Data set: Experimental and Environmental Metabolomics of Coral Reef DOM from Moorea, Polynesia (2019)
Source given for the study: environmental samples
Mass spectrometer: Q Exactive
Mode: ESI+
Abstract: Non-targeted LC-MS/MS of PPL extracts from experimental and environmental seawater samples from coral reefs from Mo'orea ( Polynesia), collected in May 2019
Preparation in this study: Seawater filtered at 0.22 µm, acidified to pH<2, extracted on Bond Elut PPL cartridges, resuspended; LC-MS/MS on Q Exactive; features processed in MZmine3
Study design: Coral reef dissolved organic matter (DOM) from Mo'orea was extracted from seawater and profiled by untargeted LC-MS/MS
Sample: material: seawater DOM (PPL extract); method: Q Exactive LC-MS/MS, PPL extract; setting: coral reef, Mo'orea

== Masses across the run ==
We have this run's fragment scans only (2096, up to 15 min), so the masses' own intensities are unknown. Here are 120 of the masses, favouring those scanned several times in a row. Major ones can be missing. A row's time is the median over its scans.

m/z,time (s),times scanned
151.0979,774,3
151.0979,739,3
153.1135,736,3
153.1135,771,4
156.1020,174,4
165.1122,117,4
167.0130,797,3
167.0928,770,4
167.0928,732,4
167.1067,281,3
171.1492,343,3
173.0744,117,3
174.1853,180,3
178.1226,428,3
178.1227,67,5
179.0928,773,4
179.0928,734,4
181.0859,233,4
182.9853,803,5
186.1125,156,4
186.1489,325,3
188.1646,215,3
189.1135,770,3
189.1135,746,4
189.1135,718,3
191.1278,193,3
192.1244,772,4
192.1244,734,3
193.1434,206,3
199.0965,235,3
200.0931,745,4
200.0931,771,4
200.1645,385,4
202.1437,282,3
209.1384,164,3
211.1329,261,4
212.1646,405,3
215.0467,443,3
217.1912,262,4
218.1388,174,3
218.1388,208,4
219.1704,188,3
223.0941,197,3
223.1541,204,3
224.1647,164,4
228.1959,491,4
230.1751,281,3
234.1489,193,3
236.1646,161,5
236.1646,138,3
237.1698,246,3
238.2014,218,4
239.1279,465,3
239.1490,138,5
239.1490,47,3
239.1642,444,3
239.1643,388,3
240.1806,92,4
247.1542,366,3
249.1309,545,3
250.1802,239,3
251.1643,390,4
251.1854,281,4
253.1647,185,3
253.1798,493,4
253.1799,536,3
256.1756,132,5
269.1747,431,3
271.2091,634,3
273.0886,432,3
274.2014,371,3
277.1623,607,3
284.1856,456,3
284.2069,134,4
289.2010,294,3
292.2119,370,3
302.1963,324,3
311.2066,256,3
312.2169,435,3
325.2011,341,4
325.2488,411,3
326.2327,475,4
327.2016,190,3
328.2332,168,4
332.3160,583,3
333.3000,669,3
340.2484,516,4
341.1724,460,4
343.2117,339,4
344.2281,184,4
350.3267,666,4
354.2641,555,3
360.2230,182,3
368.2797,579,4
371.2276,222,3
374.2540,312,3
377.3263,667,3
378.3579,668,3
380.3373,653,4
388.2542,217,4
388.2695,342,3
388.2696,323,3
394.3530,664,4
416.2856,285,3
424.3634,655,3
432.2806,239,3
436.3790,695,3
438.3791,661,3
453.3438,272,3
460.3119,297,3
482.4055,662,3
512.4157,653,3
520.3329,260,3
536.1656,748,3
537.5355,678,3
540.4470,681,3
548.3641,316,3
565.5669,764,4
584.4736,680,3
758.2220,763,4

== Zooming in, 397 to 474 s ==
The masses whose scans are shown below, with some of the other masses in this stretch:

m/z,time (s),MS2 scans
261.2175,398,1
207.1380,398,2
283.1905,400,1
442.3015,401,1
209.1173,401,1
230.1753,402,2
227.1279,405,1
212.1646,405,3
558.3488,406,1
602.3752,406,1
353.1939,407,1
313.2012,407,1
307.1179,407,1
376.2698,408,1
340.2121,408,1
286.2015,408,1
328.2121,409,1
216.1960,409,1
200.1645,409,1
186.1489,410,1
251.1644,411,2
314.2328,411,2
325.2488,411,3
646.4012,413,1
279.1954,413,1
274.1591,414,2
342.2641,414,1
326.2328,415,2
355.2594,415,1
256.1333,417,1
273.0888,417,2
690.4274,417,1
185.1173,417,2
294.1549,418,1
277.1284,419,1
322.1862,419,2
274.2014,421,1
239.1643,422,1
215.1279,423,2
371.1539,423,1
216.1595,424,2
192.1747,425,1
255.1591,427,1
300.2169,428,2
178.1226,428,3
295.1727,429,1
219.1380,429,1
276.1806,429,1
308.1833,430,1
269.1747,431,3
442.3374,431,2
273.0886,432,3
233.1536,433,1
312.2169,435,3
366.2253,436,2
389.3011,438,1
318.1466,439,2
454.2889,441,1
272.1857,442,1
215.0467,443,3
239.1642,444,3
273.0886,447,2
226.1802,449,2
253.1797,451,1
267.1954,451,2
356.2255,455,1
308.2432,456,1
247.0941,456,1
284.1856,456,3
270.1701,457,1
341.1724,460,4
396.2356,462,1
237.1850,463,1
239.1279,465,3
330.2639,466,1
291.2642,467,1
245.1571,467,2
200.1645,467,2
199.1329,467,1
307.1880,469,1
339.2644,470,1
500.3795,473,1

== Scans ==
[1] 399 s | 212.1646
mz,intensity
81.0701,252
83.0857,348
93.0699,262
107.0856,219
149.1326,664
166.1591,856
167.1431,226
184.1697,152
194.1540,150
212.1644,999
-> The ion is C12H22NO2+.
Fragment ions: 212.1644: precursor; 194.1540: C12H20NO+ (loss of H2O); 184.1697: C11H22NO+ (loss of CO); 167.1431: C11H19O+ (loss of CH3NO); 166.1591: C11H20N+ (loss of CH2O2); 149.1326: C11H17+ (loss of CH5NO2); 107.0856: C8H11+; 93.0699: C7H9+; 83.0857: C6H11+; 81.0701: C6H9+

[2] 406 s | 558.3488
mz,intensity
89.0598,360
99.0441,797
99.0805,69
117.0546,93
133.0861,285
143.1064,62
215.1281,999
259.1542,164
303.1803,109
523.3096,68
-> Ion C25H52NO12+, likely [M+NH4]+ of C25H48O12; structure open.
Candidates for C25H48O12 [M+NH4]+, with the chance of each: O=C(O)CCCCCCCC(=O)OCCOCCOCCOCCOCCOCCOCCOCCO (in silico) 0.13; O=C(CCCCCCCC(=O)OCCOCCOCCOCCO)OCCOCCOCCOCCO (in silico) 0.09; other 0.78
Fragment ions: 303.1803: C15H27O6+; 259.1542: C13H23O5+; 215.1281: C11H19O4+; 143.1064: C8H15O2+; 133.0861: C6H13O3+; 117.0546: C5H9O3+; 99.0805: C6H11O+; 99.0441: C5H7O2+; 89.0598: C4H9O2+

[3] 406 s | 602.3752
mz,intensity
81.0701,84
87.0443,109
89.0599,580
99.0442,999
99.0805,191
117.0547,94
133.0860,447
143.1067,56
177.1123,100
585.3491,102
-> Ion C27H56NO13+, likely [M+NH4]+ of C27H52O13; structure open.
Fragment ions: 585.3491: C27H53O13+ (loss of NH3); 177.1123: C8H17O4+; 143.1067: C8H15O2+; 133.0860: C6H13O3+; 117.0547: C5H9O3+; 99.0805: C6H11O+; 99.0442: C5H7O2+; 89.0599: C4H9O2+; 87.0443: C4H7O2+; 81.0701: C6H9+

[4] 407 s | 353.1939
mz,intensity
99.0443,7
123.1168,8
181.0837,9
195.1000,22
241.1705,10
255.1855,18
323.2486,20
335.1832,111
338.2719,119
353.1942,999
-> Losses from the precursor: H2O to 335.1832. By mass alone: 123.1168 C9H15+, 99.0443 C5H7O2+. No confident formula. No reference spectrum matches.

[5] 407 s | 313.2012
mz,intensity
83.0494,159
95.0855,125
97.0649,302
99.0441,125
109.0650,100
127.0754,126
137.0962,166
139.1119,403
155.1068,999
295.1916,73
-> The ion is C17H29O5+.
Fragment ions: 295.1916: C17H27O4+ (loss of H2O); 155.1068: C9H15O2+; 139.1119: C9H15O+; 137.0962: C9H13O+; 127.0754: C7H11O2+; 109.0650: C7H9O+; 99.0441: C5H7O2+; 97.0649: C6H9O+; 95.0855: C7H11+; 83.0494: C5H7O+

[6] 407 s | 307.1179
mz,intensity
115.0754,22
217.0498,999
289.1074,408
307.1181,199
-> Ion C16H19O6+, likely [M+H]+ of C16H18O6; structure open.
Fragment ions: 307.1181: precursor; 289.1074: C16H17O5+ (loss of H2O); 217.0498: C12H9O4+ (loss of C4H10O2)

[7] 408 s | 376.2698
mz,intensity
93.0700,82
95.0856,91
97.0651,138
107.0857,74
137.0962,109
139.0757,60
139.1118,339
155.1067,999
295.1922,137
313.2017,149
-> Ion C19H38NO6+, likely [M+NH4]+ of C19H34O6; structure open.
Fragment ions: 313.2017: C17H29O5+; 155.1067: C9H15O2+; 139.1118: C9H15O+; 139.0757: C8H11O2+; 137.0962: C9H13O+; 107.0857: C8H11+; 97.0651: C6H9O+; 95.0856: C7H11+; 93.0700: C7H9+

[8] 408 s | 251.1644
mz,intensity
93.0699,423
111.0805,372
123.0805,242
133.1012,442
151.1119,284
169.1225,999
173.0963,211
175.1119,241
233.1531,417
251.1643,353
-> The ion is C15H23O3+.
Fragment ions: 251.1643: precursor; 233.1531: C15H21O2+ (loss of H2O); 175.1119: C12H15O+ (loss of C3H8O2); 173.0963: C12H13O+; 169.1225: C10H17O2+ (loss of C5H6O); 151.1119: C10H15O+; 133.1012: C10H13+; 123.0805: C8H11O+; 111.0805: C7H11O+; 93.0699: C7H9+

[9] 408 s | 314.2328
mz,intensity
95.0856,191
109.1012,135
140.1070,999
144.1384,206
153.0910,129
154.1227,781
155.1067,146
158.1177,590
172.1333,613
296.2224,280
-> The ion is C17H32NO4+.
Fragment ions: 296.2224: C17H30NO3+ (loss of H2O); 172.1333: C9H18NO2+; 158.1177: C8H16NO2+; 155.1067: C9H15O2+; 154.1227: C9H16NO+; 153.0910: C9H13O2+; 144.1384: C8H18NO+; 140.1070: C8H14NO+; 109.1012: C8H13+; 95.0856: C7H11+

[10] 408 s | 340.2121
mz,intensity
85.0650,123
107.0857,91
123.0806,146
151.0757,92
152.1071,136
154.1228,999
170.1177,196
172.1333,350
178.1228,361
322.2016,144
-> The ion is C18H30NO5+.
Fragment ions: 322.2016: C18H28NO4+ (loss of H2O); 178.1228: C11H16NO+; 172.1333: C9H18NO2+; 170.1177: C9H16NO2+; 154.1228: C9H16NO+; 152.1071: C9H14NO+; 151.0757: C9H11O2+; 123.0806: C8H11O+; 107.0857: C8H11+; 85.0650: C5H9O+

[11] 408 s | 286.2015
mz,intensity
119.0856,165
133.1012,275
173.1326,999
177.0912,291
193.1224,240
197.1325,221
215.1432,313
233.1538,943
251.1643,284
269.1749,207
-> The ion is C15H28NO4+.
Fragment ions: 269.1749: C15H25O4+ (loss of NH3); 251.1643: C15H23O3+ (loss of H2O + NH3); 233.1538: C15H21O2+ (loss of 2 H2O + NH3); 215.1432: C15H19O+; 197.1325: C15H17+; 193.1224: C12H17O2+; 173.1326: C13H17+; 133.1012: C10H13+; 119.0856: C9H11+

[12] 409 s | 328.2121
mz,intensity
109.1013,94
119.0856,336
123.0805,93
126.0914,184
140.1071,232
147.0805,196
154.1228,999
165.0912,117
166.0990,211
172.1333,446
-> The ion is C17H30NO5+.
Fragment ions: 172.1333: C9H18NO2+; 166.0990: C10H14O2+•; 165.0912: C10H13O2+; 154.1228: C9H16NO+; 147.0805: C10H11O+; 140.1071: C8H14NO+; 126.0914: C7H12NO+; 123.0805: C8H11O+; 119.0856: C9H11+; 109.1013: C8H13+

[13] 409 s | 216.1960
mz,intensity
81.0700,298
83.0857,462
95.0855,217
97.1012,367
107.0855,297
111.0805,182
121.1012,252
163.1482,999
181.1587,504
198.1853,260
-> The ion is C12H26NO2+.
Fragment ions: 198.1853: C12H24NO+ (loss of H2O); 181.1587: C12H21O+ (loss of H2O + NH3); 163.1482: C12H19+ (loss of 2 H2O + NH3); 121.1012: C9H13+; 111.0805: C7H11O+; 107.0855: C8H11+; 97.1012: C7H13+; 95.0855: C7H11+; 83.0857: C6H11+; 81.0700: C6H9+

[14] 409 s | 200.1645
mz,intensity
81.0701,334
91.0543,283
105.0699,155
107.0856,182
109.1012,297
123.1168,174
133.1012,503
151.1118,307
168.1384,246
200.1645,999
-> The ion is C11H22NO2+.
Fragment ions: 200.1645: precursor; 168.1384: C10H18NO+ (loss of CH4O); 151.1118: C10H15O+; 133.1012: C10H13+; 123.1168: C9H15+ (loss of C2H7NO2); 109.1012: C8H13+ (loss of C3H9NO2); 107.0856: C8H11+; 105.0699: C8H9+; 91.0543: C7H7+; 81.0701: C6H9+

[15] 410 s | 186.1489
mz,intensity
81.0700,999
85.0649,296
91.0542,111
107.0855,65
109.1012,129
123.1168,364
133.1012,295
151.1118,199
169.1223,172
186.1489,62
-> The ion is C10H20NO2+.
Fragment ions: 186.1489: precursor; 169.1223: C10H17O2+ (loss of NH3); 151.1118: C10H15O+ (loss of H2O + NH3); 133.1012: C10H13+ (loss of 2 H2O + NH3); 123.1168: C9H15+ (loss of CH5NO2); 109.1012: C8H13+ (loss of C2H7NO2); 107.0855: C8H11+; 91.0542: C7H7+; 85.0649: C5H9O+; 81.0700: C6H9+

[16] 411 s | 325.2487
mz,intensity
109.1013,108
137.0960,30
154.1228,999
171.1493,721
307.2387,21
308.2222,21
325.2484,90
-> Ion C18H33N2O3+, likely [M+H]+ of C18H32N2O3; structure open.
Fragment ions: 325.2484: precursor; 171.1493: C9H19N2O+; 154.1228: C9H16NO+; 109.1013: C8H13+

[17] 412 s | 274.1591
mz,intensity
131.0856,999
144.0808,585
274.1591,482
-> Ion C20H20N+, likely [M+H]+ of C20H19N; structure open.
Fragment ions: 274.1591: precursor; 144.0808: C10H10N+; 131.0856: C10H11+

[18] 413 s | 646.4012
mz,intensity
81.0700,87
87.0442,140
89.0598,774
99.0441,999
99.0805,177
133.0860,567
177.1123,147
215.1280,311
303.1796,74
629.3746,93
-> Ion C29H60NO14+, likely [M+NH4]+ of C29H56O14; structure open. Class: Carboxylic acids and derivatives.
Candidates for C29H56O14 [M+NH4]+, with the chance of each: C#CCOCCOCCOCCOCCOCCOCCOCCOCCOCCOCCOCCOCCOCCO 0.21; other 0.79
Fragment ions: 629.3746: C29H57O14+ (loss of NH3); 303.1796: C15H27O6+; 215.1280: C11H19O4+; 177.1123: C8H17O4+; 133.0860: C6H13O3+; 99.0805: C6H11O+; 99.0441: C5H7O2+; 89.0598: C4H9O2+; 87.0442: C4H7O2+; 81.0700: C6H9+

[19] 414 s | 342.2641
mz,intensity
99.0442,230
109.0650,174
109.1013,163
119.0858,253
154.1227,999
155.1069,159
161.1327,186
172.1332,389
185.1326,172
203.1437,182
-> Tentative composition C19H36NO4+. Another ion of the same compound would help confirm this.
Fragment ions: 185.1326: C14H17+; 172.1332: C9H18NO2+; 161.1327: C12H17+; 155.1069: C9H15O2+; 154.1227: C9H16NO+; 119.0858: C9H11+; 109.1013: C8H13+; 109.0650: C7H9O+; 99.0442: C5H7O2+

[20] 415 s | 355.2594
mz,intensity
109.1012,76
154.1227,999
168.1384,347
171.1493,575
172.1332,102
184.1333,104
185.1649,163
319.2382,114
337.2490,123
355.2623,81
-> Ion C19H35N2O4+, likely [M+H]+ of C19H34N2O4; structure open.
Fragment ions: 355.2623: precursor; 337.2490: C19H33N2O3+ (loss of H2O); 319.2382: C19H31N2O2+ (loss of 2 H2O); 185.1649: C10H21N2O+; 184.1333: C10H18NO2+; 172.1332: C9H18NO2+; 171.1493: C9H19N2O+; 168.1384: C10H18NO+; 154.1227: C9H16NO+; 109.1012: C8H13+

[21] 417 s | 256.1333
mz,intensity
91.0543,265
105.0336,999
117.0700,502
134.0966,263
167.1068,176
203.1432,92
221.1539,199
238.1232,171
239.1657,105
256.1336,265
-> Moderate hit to N-Benzoyl-L-phenylalaninol, O=C(NC(CO)Cc1ccccc1)c1ccccc1; C16H17NO2 as [M+H]+. The formula is firmer than the structure. Belongs to Benzenoids > Benzene and substituted derivatives.
Fragment ions: 256.1336: precursor; 238.1232: C16H16NO+ (loss of H2O); 134.0966: C9H12N+; 117.0700: C9H9+; 105.0336: C7H5O+; 91.0543: C7H7+

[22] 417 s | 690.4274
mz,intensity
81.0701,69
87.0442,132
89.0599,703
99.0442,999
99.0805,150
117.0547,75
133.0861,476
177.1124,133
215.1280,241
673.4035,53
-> Ion C31H64NO15+, likely [M+NH4]+ of C31H60O15; structure open. Class: Organooxygen compounds.
Candidates for C31H60O15 [M+NH4]+, with the chance of each: C#CCOCCOCCOCCOCCOCCOCCOCCOCCOCCOCCOCCOCCOCCOCCO 0.19; C=CC(=O)OCCOCCOCCOCCOCCOCCOCCOCCOCCOCCOCCOCCOCCOCC 0.06; other 0.75
Fragment ions: 215.1280: C11H19O4+; 177.1124: C8H17O4+; 133.0861: C6H13O3+; 117.0547: C5H9O3+; 99.0805: C6H11O+; 99.0442: C5H7O2+; 89.0599: C4H9O2+; 87.0442: C4H7O2+; 81.0701: C6H9+

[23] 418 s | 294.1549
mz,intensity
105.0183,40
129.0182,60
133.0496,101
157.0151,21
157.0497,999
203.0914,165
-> [M+NH4]+, C12H20O7, CCOC(=O)CC(O)(CC(=O)OCC)C(=O)OCC, Triethyl citrate [level 2]. (Carboxylic acids and derivatives).
Fragment ions: 203.0914: C9H15O5+ (loss of C3H9NO2); 157.0497: C7H9O4+; 133.0496: C5H9O4+; 129.0182: C5H5O4+; 105.0183: C3H5O4+

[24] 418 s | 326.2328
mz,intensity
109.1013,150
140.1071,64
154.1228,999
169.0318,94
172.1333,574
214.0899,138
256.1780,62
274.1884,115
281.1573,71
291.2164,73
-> The ion is C18H32NO4+.
Fragment ions: 172.1333: C9H18NO2+; 154.1228: C9H16NO+; 140.1071: C8H14NO+; 109.1013: C8H13+

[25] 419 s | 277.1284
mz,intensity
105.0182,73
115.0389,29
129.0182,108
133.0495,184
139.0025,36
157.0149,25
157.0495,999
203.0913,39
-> Elutes with scan 23, and together they fit one molecule, C12H20O7, as [M+NH4]+ there and [M+H]+ here. Neutral formula C12H20O7 ([M+H]+); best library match Triethyl citrate, SMILES CCOC(=O)CC(O)(CC(=O)OCC)C(=O)OCC. (Organic acids and derivatives > Carboxylic acids and derivatives).
Fragment ions: 203.0913: C9H15O5+ (loss of C3H6O2); 157.0495: C7H9O4+; 133.0495: C5H9O4+; 129.0182: C5H5O4+; 115.0389: C5H7O3+; 105.0182: C3H5O4+

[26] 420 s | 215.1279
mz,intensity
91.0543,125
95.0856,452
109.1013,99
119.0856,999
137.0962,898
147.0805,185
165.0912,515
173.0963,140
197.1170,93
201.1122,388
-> The ion is C11H19O4+.
Fragment ions: 201.1122: C10H17O4+ (loss of CH2); 197.1170: C11H17O3+ (loss of H2O); 165.0912: C10H13O2+; 147.0805: C10H11O+; 137.0962: C9H13O+ (loss of C2H6O3); 119.0856: C9H11+; 109.1013: C8H13+; 95.0856: C7H11+; 91.0543: C7H7+

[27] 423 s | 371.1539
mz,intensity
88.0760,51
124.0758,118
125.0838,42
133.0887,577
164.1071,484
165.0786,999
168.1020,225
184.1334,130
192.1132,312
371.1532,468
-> Tentative composition C19H23N4O2S+.
Fragment ions: 371.1532: precursor; 192.1132: C10H14N3O+; 184.1334: C10H18NO2+; 168.1020: C9H14NO2+; 165.0786: C9H11NO2+•; 164.1071: C10H14NO+; 124.0758: C7H10NO+; 88.0760: C4H10NO+

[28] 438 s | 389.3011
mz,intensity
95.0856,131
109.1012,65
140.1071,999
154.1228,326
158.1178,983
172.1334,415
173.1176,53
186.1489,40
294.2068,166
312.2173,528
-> Tentative composition C20H41N2O5+.
Fragment ions: 312.2173: C17H30NO4+; 294.2068: C17H28NO3+; 186.1489: C10H20NO2+; 173.1176: C9H17O3+; 172.1334: C9H18NO2+; 158.1178: C8H16NO2+; 154.1228: C9H16NO+; 140.1071: C8H14NO+; 109.1012: C8H13+; 95.0856: C7H11+

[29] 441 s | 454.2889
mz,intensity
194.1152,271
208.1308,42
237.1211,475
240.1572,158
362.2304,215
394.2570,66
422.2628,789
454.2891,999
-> Ion C21H41N3NaO6+, likely [M+Na]+ of C21H41N3O6; structure open.
Fragment ions: 454.2891: precursor; 422.2628: C20H37N3NaO5+ (loss of CH4O); 394.2570: C20H37NNaO5+ (loss of CH4N2O); 362.2304: C19H33NNaO4+ (loss of C2H8N2O2); 240.1572: C11H23NNaO3+; 237.1211: C10H18N2NaO3+; 208.1308: C10H19NNaO2+; 194.1152: C9H17NNaO2+

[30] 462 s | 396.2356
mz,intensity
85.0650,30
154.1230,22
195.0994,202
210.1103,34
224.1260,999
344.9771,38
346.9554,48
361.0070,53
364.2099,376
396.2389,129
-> Ion C19H35NNaO6+, likely [M+Na]+ of C19H35NO6; structure open. Class: Fatty Acyls. Another ion of the same compound would help confirm this.
Fragment ions: 396.2389: precursor; 364.2099: C18H31NNaO5+ (loss of CH4O); 224.1260: C10H19NNaO3+; 195.0994: C9H16NaO3+

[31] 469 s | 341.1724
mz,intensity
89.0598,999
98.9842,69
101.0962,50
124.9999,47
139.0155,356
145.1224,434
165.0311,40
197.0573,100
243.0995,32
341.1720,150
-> Tentative composition C14H30O7P+.
Fragment ions: 341.1720: precursor; 197.0573: C6H14O5P+; 145.1224: C8H17O2+; 139.0155: C3H8O4P+; 124.9999: C2H6O4P+; 101.0962: C6H13O+; 98.9842: H4O4P+; 89.0598: C4H9O2+

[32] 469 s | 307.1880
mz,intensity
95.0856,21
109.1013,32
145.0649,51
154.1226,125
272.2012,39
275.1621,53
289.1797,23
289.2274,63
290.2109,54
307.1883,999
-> The ion is C16H28NaO4+. Another ion of the same compound would help confirm this.

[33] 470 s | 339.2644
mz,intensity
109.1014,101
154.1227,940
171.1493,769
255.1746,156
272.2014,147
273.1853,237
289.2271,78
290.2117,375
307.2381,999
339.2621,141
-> Tentative composition C19H35N2O3+.
Fragment ions: 339.2621: precursor; 307.2381: C18H31N2O2+ (loss of CH4O); 290.2117: C18H28NO2+; 289.2271: C18H29N2O+; 272.2014: C18H26NO+; 171.1493: C9H19N2O+; 154.1227: C9H16NO+; 109.1014: C8H13+

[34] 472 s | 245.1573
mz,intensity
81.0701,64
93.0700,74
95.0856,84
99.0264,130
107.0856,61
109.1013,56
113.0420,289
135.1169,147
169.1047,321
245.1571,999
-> Candidate ion formulas, none certain: C13H25O2S+, score 0.85. Under C13H25O2S+: peaks explained: 169.1047 C10H17S+, 135.1169 C10H15+, 113.0420 C6H9S+, 109.1013 C8H13+, 107.0856 C8H11+, 99.0264 C5H7S+, 95.0856 C7H11+, 93.0700 C7H9+, 81.0701 C6H9+. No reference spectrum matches.

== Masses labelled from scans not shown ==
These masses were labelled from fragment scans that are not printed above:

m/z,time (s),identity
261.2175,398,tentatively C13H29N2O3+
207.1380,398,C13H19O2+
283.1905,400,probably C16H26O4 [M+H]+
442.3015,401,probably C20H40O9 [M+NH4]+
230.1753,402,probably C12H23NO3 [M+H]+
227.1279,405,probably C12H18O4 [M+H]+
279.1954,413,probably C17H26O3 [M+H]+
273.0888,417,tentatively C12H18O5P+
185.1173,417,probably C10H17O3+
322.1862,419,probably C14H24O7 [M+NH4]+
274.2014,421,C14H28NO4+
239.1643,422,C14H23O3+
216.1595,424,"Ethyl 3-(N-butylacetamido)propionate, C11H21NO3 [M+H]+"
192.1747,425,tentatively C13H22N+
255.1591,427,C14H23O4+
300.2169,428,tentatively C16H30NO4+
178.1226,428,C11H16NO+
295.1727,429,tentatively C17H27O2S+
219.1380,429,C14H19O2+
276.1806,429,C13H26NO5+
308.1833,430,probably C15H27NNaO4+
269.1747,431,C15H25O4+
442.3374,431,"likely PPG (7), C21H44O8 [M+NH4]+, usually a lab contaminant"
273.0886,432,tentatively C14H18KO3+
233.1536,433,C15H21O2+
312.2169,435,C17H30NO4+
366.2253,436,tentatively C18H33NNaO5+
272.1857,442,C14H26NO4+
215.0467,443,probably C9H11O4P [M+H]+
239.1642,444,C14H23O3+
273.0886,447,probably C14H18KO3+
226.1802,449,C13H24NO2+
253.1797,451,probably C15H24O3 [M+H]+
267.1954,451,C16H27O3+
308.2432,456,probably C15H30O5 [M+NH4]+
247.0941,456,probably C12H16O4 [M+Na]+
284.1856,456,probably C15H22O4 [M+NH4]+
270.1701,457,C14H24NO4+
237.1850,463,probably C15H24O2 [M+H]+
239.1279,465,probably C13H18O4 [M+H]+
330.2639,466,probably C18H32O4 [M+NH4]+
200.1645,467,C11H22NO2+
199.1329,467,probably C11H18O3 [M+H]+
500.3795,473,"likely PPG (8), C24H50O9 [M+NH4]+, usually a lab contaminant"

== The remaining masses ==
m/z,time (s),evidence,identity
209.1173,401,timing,probably [M+H-H2O]+ of the molecule that gives 227.1279 (C12H18O4)
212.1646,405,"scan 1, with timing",probably [M+H-H2O]+ of the molecule that gives 230.1753 (C12H23NO3)
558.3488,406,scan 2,"probably C25H48O12 [M+NH4]+, in a PEG-type series, so probably a contaminant"
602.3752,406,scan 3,"probably C27H52O13 [M+NH4]+, in a PEG-type series, so probably a contaminant"
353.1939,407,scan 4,unassigned
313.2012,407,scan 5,C17H29O5+
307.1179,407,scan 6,probably C16H18O6 [M+H]+
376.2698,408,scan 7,probably C19H34O6 [M+NH4]+
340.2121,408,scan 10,C18H30NO5+
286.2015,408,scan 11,C15H28NO4+
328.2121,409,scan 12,C17H30NO5+
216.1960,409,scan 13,C12H26NO2+
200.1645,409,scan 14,C11H22NO2+
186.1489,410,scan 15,C10H20NO2+
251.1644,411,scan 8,C15H23O3+
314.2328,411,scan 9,C17H32NO4+
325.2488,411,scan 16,probably C18H32N2O3 [M+H]+
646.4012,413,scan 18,"probably C29H56O14 [M+NH4]+, in a PEG-type series, so probably a contaminant"
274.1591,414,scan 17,probably C20H19N [M+H]+
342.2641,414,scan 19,tentatively C19H36NO4+
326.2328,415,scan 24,C18H32NO4+
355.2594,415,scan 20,probably C19H34N2O4 [M+H]+
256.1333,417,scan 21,"tentatively N-Benzoyl-L-phenylalaninol or an isomer, C16H17NO2 [M+H]+"
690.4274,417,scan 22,"probably C31H60O15 [M+NH4]+, in a PEG-type series, so probably a contaminant"
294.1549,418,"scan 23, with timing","probably [M+NH4]+ of the molecule that gives 277.1284 (putatively Triethyl citrate), usually a lab contaminant"
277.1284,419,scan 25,"putatively Triethyl citrate, C12H20O7 [M+H]+, usually a lab contaminant"
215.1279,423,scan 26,C11H19O4+
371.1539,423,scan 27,tentatively C19H23N4O2S+
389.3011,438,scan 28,tentatively C20H41N2O5+
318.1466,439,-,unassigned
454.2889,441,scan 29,probably C21H41N3O6 [M+Na]+
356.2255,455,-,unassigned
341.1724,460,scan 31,tentatively C14H30O7P+
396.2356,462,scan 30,probably C19H35NO6 [M+Na]+
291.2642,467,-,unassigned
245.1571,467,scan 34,unassigned
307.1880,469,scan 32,probably C16H28NaO4+
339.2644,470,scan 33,tentatively C19H35N2O3+

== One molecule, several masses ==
- At 402 s, 2 masses probably come from one molecule, C12H23NO3: 230.1753 [M+H]+ and 212.1646 [M+H-H2O]+.
- At 405 s, 2 masses probably come from one molecule, C12H18O4: 227.1279 [M+H]+ and 209.1173 [M+H-H2O]+.
- At 419 s, 2 masses probably come from one molecule, putatively Triethyl citrate (C12H20O7), usually a lab contaminant: 277.1284 [M+H]+ and 294.1549 [M+NH4]+.